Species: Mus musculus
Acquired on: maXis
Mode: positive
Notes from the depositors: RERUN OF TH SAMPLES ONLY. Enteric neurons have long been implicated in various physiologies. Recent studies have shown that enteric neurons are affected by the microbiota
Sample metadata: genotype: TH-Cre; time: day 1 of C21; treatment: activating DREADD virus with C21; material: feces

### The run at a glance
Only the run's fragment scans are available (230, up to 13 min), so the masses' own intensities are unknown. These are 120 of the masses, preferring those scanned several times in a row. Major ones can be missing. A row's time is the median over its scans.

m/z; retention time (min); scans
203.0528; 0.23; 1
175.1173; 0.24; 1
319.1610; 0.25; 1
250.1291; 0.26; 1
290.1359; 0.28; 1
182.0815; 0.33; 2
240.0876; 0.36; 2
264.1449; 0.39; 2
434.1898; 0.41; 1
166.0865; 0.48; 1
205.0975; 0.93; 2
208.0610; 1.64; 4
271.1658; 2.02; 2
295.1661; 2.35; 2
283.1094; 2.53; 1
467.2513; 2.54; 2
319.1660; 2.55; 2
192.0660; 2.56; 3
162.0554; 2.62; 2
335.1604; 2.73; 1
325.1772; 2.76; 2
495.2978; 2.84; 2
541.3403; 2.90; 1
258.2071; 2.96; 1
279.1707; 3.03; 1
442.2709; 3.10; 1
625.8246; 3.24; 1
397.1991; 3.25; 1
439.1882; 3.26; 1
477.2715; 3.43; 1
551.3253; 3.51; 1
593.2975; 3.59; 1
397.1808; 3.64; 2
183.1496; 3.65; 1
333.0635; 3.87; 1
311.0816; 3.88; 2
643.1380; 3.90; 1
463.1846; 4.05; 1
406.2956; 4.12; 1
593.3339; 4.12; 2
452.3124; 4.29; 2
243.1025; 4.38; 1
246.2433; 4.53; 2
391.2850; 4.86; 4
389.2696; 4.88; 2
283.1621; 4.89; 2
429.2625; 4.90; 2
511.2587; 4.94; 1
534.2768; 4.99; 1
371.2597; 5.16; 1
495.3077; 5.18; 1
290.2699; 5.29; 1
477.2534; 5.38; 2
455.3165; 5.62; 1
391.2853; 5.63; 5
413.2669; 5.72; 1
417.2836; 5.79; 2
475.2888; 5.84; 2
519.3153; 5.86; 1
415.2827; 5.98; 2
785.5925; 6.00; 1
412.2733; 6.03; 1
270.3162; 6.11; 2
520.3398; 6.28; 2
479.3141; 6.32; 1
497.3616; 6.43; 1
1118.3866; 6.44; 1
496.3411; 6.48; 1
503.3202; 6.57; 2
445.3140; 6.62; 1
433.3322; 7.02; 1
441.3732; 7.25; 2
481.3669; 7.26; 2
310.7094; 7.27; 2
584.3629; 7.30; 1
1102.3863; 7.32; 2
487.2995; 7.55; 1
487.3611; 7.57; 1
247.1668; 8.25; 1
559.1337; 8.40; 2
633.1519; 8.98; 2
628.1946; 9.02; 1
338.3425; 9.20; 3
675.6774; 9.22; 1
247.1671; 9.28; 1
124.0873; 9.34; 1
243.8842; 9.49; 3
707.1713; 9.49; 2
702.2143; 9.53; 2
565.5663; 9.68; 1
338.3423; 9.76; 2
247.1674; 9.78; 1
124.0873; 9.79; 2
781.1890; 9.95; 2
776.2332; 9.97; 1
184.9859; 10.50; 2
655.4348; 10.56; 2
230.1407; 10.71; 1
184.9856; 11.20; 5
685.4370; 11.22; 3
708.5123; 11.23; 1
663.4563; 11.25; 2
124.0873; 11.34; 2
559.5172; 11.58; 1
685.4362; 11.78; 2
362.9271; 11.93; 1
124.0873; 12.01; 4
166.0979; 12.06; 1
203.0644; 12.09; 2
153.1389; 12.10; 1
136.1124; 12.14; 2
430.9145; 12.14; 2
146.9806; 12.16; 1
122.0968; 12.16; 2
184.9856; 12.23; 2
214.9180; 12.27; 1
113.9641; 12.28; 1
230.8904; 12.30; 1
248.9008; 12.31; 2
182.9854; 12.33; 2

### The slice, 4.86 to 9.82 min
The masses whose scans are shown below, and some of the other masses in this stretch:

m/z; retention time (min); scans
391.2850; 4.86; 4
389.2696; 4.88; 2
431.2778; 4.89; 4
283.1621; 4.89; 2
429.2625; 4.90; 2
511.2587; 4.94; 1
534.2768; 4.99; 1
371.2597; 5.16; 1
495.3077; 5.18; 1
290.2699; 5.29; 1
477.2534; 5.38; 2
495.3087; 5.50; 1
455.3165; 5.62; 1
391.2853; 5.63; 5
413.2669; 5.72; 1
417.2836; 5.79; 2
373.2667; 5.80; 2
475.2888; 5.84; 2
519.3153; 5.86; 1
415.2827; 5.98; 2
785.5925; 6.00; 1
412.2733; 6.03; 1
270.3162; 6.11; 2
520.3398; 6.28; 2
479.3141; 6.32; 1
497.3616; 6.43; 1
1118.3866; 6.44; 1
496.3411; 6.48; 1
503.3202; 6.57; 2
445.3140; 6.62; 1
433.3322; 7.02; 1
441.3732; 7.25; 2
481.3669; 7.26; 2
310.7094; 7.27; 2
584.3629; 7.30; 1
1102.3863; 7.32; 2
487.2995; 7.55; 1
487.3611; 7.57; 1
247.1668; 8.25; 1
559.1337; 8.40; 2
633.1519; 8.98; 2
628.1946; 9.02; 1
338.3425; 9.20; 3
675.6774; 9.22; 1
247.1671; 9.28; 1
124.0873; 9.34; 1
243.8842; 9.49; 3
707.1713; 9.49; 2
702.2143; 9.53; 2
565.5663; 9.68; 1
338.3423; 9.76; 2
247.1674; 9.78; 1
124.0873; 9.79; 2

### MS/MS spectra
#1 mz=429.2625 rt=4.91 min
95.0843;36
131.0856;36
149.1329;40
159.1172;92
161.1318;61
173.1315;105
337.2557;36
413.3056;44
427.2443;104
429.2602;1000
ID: Tentative composition C24H38NaO5+. This scan alone may not settle the call.

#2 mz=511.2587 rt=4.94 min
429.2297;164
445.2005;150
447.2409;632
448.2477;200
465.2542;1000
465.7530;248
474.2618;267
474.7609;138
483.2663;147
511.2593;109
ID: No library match. No formula scored well. Precursor loses CH2O2 to 465.2542.

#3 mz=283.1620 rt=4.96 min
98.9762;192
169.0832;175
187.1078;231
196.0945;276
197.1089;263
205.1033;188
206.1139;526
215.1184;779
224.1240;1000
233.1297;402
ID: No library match. No formula scored well.

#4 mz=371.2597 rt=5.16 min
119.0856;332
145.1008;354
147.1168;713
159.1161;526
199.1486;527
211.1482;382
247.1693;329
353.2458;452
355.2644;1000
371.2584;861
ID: Ion formula C24H35O3+; adduct and structure open. Class: Steroids and steroid derivatives.
Assigned peaks:
119.0856 = C9H11+
145.1008 = C11H13+
147.1168 = C11H15+
199.1486 = C15H19+
211.1482 = C16H19+
247.1693 = C16H23O2+
371.2584 = C24H35O3+ (precursor)

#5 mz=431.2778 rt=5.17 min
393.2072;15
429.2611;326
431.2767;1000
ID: Ion formula C24H40NaO5+; adduct and structure open. This scan alone may not settle the call.

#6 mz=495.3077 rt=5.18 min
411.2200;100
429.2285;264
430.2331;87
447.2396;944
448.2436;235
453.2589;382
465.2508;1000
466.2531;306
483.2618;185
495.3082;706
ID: Tentative composition C29H44NaO5+. This scan alone may not settle the call. Some main peaks are unassigned, so the spectrum may be mixed.

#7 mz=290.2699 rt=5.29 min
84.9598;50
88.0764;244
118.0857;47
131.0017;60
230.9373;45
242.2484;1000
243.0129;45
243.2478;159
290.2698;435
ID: Ion C16H36NO3+, likely [M+H]+ of C16H35NO3; structure open. Class: Organonitrogen compounds.
Assigned peaks:
88.0764 = C4H10NO+
118.0857 = C5H12NO2+
242.2484 = C15H32NO+
290.2698 = C16H36NO3+ (precursor)
Chance of each structure for C16H35NO3 [M+H]+:
N,N-bis(2-hydroxyethyl)dodecan-1-amine oxide, CCCCCCCCCCCC[N+]([O-])(CCO)CCO, p=46%
something else, p=54%

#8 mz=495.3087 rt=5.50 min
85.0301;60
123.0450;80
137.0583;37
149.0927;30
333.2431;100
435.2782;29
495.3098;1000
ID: Ion C29H44NaO5+, likely [M+Na]+ of C29H44O5; structure open. This ion alone may not settle the call.
Assigned peaks:
123.0450 = C7H7O2+
137.0583 = C6H10NaO2+
333.2431 = C21H33O3+
495.3098 = C29H44NaO5+ (precursor)

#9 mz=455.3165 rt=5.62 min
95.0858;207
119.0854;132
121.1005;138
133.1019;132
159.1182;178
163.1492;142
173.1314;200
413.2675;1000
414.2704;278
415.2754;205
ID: Tentative composition C29H43O4+. This ion alone may not settle the call.

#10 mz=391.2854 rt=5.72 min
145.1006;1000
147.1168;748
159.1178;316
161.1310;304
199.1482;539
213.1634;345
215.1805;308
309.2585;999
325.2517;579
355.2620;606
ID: [M+H]+ of C24H38O4; best candidate, uncertain: 12-Ketolithocholic acid, CC(CCC(=O)O)C1CCC2C3CCC4CC(O)CCC4(C)C3CC(=O)C12C. Class: Steroids and steroid derivatives.
Assigned peaks:
145.1006 = C11H13+
147.1168 = C11H15+
159.1178 = C12H15+
199.1482 = C15H19+
213.1634 = C16H21+
215.1805 = C16H23+
309.2585 = C23H33+
325.2517 = C23H33O+
Chance of each structure for C24H38O4 [M+H]+:
12-Ketolithocholic acid, CC(CCC(=O)O)C1CCC2C3CCC4CC(O)CCC4(C)C3CC(=O)C12C, p=55%
CC(CC(O)C(=O)O)C1CCC2C3CCC4CCCCC4(C)C3CC(=O)C12C, p=5%
7beta-Hydroxy-12-oxo-5beta-cholan-24-oic Acid, CC(CCC(=O)O)C1CCC2C3C(O)CC4CCCCC4(C)C3CC(=O)C12C, p=4%
something else, p=36%

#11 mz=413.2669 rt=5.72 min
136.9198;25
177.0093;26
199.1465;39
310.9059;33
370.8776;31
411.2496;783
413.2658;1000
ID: Tentative composition C24H38NaO4+.

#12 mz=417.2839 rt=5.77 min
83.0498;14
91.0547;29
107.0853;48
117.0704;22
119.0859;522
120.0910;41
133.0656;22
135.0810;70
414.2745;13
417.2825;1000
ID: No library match. Formula candidates: C22H41O7+ 0.26. Low-mass fragments fit 135.0810 C9H11O+, 119.0859 C9H11+, 107.0853 C8H11+, 91.0547 C7H7+.

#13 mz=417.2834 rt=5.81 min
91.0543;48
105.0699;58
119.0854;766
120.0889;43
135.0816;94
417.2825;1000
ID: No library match. No formula scored well. Low-mass fragments fit 119.0854 C9H11+, 105.0699 C8H9+, 91.0543 C7H7+.

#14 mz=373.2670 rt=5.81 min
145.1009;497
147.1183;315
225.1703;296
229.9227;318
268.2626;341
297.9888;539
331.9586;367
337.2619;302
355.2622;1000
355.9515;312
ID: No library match. No formula scored well. Low-mass fragments fit 145.1009 C11H13+.

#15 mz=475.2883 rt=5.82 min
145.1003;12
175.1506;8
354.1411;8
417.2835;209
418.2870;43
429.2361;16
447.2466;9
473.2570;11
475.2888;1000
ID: Ion C22H44NaO9+, likely [M+Na]+ of C22H44O9; structure open. This scan alone may not settle the call.
Assigned peaks:
417.2835 = C20H42NaO7+
475.2888 = C22H44NaO9+ (precursor)
Chance of each structure for C22H44O9 [M+Na]+:
CCCCCCCCOCCOCCOCCOCCOCCOCCOCC(=O)O, p=33%
something else, p=67%

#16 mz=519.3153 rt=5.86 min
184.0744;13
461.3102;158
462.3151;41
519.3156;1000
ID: [M+Na]+ of C24H48O10; best candidate, uncertain: CCCCCCCCOCCOCCOCCOCCOCCOCCOCCOCC(=O)O. Class: Carboxylic acids and derivatives.
Chance of each structure for C24H48O10 [M+Na]+:
CCCCCCCCOCCOCCOCCOCCOCCOCCOCCOCC(=O)O, p=60%
something else, p=40%

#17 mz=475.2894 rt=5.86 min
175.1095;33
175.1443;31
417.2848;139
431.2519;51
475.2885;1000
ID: Ion C22H44NaO9+, likely [M+Na]+ of C22H44O9; structure open. This scan alone may not settle the call.
Chance of each structure for C22H44O9 [M+Na]+:
CCCCCCCCOCCOCCOCCOCCOCCOCCOCC(=O)O, p=33%
something else, p=67%

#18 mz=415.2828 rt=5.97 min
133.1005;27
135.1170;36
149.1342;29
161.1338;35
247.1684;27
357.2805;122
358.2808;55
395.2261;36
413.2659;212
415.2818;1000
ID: Ion formula C24H40NaO4+; adduct and structure open.

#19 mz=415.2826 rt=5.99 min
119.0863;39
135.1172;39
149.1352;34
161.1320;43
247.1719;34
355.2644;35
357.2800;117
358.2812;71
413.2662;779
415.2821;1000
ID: Ion formula C24H40NaO4+; adduct and structure open.

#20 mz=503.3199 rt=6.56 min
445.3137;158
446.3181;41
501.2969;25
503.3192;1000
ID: Tentative composition C24H48NaO9+.
Assigned peaks:
445.3137 = C22H46NaO7+
503.3192 = C24H48NaO9+ (precursor)
Chance of each structure for C24H48O9 [M+Na]+:
CCCCCCCCCCOCCOCCOCCOCCOCCOCCOCC(=O)O, p=43%
something else, p=57%

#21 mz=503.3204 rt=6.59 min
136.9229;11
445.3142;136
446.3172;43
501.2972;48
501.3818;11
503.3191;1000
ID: Ion C24H48NaO9+, likely [M+Na]+ of C24H48O9; structure open. This scan alone may not settle the call.
Assigned peaks:
445.3142 = C22H46NaO7+
503.3191 = C24H48NaO9+ (precursor)
Chance of each structure for C24H48O9 [M+Na]+:
CCCCCCCCCCOCCOCCOCCOCCOCCOCCOCC(=O)O, p=33%
something else, p=67%

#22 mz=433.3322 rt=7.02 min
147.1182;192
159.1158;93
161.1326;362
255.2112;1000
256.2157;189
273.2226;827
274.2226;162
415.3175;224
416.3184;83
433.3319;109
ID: Tentatively Barbourgenin, CC1C2C(CC3C4CCC5CC(O)CCC5(C)C4CCC32C)OC12CCC(CO)CO2 or a related isomer (C27H44O4, [M+H]+).
Assigned peaks:
161.1326 = C12H17+
255.2112 = C19H27+
273.2226 = C19H29O+
433.3319 = C27H45O4+ (precursor)

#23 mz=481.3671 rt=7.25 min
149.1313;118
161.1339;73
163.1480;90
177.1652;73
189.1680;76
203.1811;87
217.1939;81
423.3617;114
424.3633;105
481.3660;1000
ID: Ion C30H50NaO3+, likely [M+Na]+ of C30H50O3; structure open. This scan alone may not settle the call.
Assigned peaks:
163.1480 = C12H19+
481.3660 = C30H50NaO3+ (precursor)

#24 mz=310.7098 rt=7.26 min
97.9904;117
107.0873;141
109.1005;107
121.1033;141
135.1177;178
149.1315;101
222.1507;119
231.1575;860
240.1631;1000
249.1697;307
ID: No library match. No formula scored well.

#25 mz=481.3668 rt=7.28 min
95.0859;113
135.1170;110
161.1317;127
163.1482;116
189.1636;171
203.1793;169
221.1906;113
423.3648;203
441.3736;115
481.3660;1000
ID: Ion C30H50NaO3+, likely [M+Na]+ of C30H50O3; structure open. This scan alone may not settle the call.
Assigned peaks:
95.0859 = C7H11+
135.1170 = C10H15+
163.1482 = C12H19+
189.1636 = C14H21+
203.1793 = C15H23+
221.1906 = C15H25O+
423.3648 = C30H47O+
441.3736 = C30H49O2+
481.3660 = C30H50NaO3+ (precursor)

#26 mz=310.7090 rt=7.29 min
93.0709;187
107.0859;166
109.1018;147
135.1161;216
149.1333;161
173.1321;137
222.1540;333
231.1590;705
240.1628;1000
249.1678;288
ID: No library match. No formula scored well. Low-mass fragments fit 109.1018 C8H13+, 107.0859 C8H11+.

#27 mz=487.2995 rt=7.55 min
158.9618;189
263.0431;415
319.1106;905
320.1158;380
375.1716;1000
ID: Ion C29H44O4P+, likely [M+H]+ of C29H43O4P; structure open. This scan alone may not settle the call.
Assigned peaks:
319.1106 = C17H20O4P+
375.1716 = C21H28O4P+
Chance of each structure for C29H43O4P [M+H]+:
CC(C)(C)c1cc2c(c(C(C)(C)C)c1)OP(=O)(O)Oc1c(cc(C(C)(C)C)cc1C(C)(C)C)C2, p=43%
CC(C)(C)c1ccc2c(C(C)(C)C)c1Cc1c(C(C)(C)C)ccc(c1C(C)(C)C)OP(=O)(O)O2, p=3%
COP1(=O)Oc2c(cc(C(C)(C)C)cc2C(C)(C)C)-c2cc(C(C)(C)C)cc(C(C)(C)C)c2O1, p=3%
CC(C)(C)c1cc2c(c(C(C)(C)C)c1)Cc1c(cc(C(C)(C)C)cc1C(C)(C)C)OP(=O)(O)O2, p=3%
something else, p=48%

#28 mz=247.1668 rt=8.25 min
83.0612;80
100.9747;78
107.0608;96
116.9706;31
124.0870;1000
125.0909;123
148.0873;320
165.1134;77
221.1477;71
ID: Tentative composition C12H19N6+.
Assigned peaks:
83.0612 = C4H7N2+
107.0608 = C6H7N2+
124.0870 = C6H10N3+
148.0873 = C8H10N3+
165.1134 = C8H13N4+

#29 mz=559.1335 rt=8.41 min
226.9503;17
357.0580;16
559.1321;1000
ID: Likely siloxane background ion. This scan alone may not settle the call.

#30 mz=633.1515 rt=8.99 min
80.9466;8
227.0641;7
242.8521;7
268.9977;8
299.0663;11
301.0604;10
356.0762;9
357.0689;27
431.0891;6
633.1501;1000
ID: Likely siloxane background ion. This scan alone may not settle the call.

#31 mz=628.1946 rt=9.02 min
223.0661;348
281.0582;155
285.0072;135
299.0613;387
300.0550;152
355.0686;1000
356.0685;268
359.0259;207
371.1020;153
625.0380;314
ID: Likely siloxane background ion.

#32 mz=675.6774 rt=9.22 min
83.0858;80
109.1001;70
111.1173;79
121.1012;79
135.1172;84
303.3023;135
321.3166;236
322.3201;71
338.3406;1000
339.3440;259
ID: Ion formula C44H87N2O2+; adduct and structure open. This scan alone may not settle the call.

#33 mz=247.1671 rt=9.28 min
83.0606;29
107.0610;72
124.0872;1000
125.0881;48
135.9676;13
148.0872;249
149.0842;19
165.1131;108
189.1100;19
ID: Tentative composition C12H19N6+.
Assigned peaks:
107.0610 = C6H7N2+
124.0872 = C6H10N3+
148.0872 = C8H10N3+
165.1131 = C8H13N4+

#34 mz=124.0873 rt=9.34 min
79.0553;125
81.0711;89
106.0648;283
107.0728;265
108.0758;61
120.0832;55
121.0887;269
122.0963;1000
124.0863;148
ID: Tentative composition C6H10N3+. The call may need more than this one scan. Some main peaks are unassigned, so the spectrum may be mixed.

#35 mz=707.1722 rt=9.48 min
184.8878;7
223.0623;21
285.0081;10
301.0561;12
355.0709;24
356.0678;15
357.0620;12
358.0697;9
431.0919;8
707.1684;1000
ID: Likely siloxane background ion. This scan alone may not settle the call.

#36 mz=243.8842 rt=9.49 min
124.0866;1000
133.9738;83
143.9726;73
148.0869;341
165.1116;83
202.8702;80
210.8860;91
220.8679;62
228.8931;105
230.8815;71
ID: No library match. No formula scored well.

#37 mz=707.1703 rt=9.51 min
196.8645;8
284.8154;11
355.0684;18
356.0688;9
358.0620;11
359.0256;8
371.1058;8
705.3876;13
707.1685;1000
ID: Likely siloxane background ion. This scan alone may not settle the call.

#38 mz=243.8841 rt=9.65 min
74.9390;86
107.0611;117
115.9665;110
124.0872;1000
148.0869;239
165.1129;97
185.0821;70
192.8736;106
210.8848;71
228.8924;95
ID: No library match. No formula scored well.

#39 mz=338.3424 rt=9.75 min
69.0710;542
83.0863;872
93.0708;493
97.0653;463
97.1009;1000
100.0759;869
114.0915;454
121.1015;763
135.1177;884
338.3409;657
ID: Ion C22H44NO+, likely [M+H]+ of C22H43NO; structure open. Class: Fatty Acyls.
Assigned peaks:
69.0710 = C5H9+
83.0863 = C6H11+
93.0708 = C7H9+
97.0653 = C6H9O+
97.1009 = C7H13+
100.0759 = C5H10NO+
114.0915 = C6H12NO+
121.1015 = C9H13+
135.1177 = C10H15+
338.3409 = C22H44NO+ (precursor)

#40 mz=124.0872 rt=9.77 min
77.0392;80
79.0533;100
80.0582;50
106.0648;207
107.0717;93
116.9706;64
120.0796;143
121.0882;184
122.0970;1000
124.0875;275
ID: Tentative composition C6H10N3+. The call may need more than this one scan. Some main peaks are unassigned, so the spectrum may be mixed.

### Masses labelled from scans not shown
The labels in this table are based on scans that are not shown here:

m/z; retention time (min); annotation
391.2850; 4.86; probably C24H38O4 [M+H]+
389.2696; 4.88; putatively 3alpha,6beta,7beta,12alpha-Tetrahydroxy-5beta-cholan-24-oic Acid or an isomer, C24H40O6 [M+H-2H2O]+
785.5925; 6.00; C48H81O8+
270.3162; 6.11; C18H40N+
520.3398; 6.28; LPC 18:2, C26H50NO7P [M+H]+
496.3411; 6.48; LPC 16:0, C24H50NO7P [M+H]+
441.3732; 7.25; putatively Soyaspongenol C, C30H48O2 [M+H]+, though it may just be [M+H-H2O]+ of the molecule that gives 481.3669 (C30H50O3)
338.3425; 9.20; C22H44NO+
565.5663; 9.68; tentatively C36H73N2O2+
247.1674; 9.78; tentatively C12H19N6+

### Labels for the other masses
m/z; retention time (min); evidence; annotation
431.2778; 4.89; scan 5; probably C24H40NaO5+
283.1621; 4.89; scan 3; no label
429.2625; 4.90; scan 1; tentatively C24H38NaO5+
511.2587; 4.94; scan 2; no label
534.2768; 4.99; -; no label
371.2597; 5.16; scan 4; C24H35O3+
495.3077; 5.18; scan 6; tentatively C29H44NaO5+ (the spectrum may be mixed)
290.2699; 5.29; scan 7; probably C16H35NO3 [M+H]+
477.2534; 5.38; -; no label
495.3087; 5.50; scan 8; probably C29H44O5 [M+Na]+
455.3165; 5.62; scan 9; tentatively C29H43O4+
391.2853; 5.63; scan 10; tentatively 12-Ketolithocholic acid, C24H38O4 [M+H]+
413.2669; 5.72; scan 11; tentatively C24H38NaO4+
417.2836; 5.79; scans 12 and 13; no label
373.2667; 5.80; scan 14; no label
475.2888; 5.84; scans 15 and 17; probably C22H44O9 [M+Na]+
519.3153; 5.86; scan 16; tentatively CCCCCCCCOCCOCCOCCOCCOCCOCCOCCOCC(=O)O, C24H48O10 [M+Na]+, usually a lab contaminant
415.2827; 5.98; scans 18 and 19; probably C24H40NaO4+
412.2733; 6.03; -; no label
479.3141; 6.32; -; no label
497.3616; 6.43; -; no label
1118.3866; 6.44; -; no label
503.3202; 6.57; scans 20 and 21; probably C24H48O9 [M+Na]+
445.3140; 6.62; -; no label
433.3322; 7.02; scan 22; tentatively Barbourgenin or an isomer, C27H44O4 [M+H]+
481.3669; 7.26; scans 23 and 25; probably C30H50O3 [M+Na]+
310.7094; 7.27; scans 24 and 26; no label
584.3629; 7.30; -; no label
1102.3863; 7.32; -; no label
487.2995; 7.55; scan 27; probably C29H43O4P [M+H]+
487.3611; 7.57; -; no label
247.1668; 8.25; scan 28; tentatively C12H19N6+
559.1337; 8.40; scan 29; probably a siloxane background ion
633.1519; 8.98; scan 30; probably a siloxane background ion
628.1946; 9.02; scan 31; probably a siloxane background ion
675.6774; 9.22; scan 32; probably C44H87N2O2+
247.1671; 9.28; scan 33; tentatively C12H19N6+
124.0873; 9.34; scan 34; tentatively C6H10N3+ (the spectrum may be mixed)
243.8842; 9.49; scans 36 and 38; no label
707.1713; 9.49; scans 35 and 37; probably a siloxane background ion
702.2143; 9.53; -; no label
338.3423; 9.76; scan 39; probably C22H43NO [M+H]+
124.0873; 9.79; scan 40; tentatively C6H10N3+ (the spectrum may be mixed)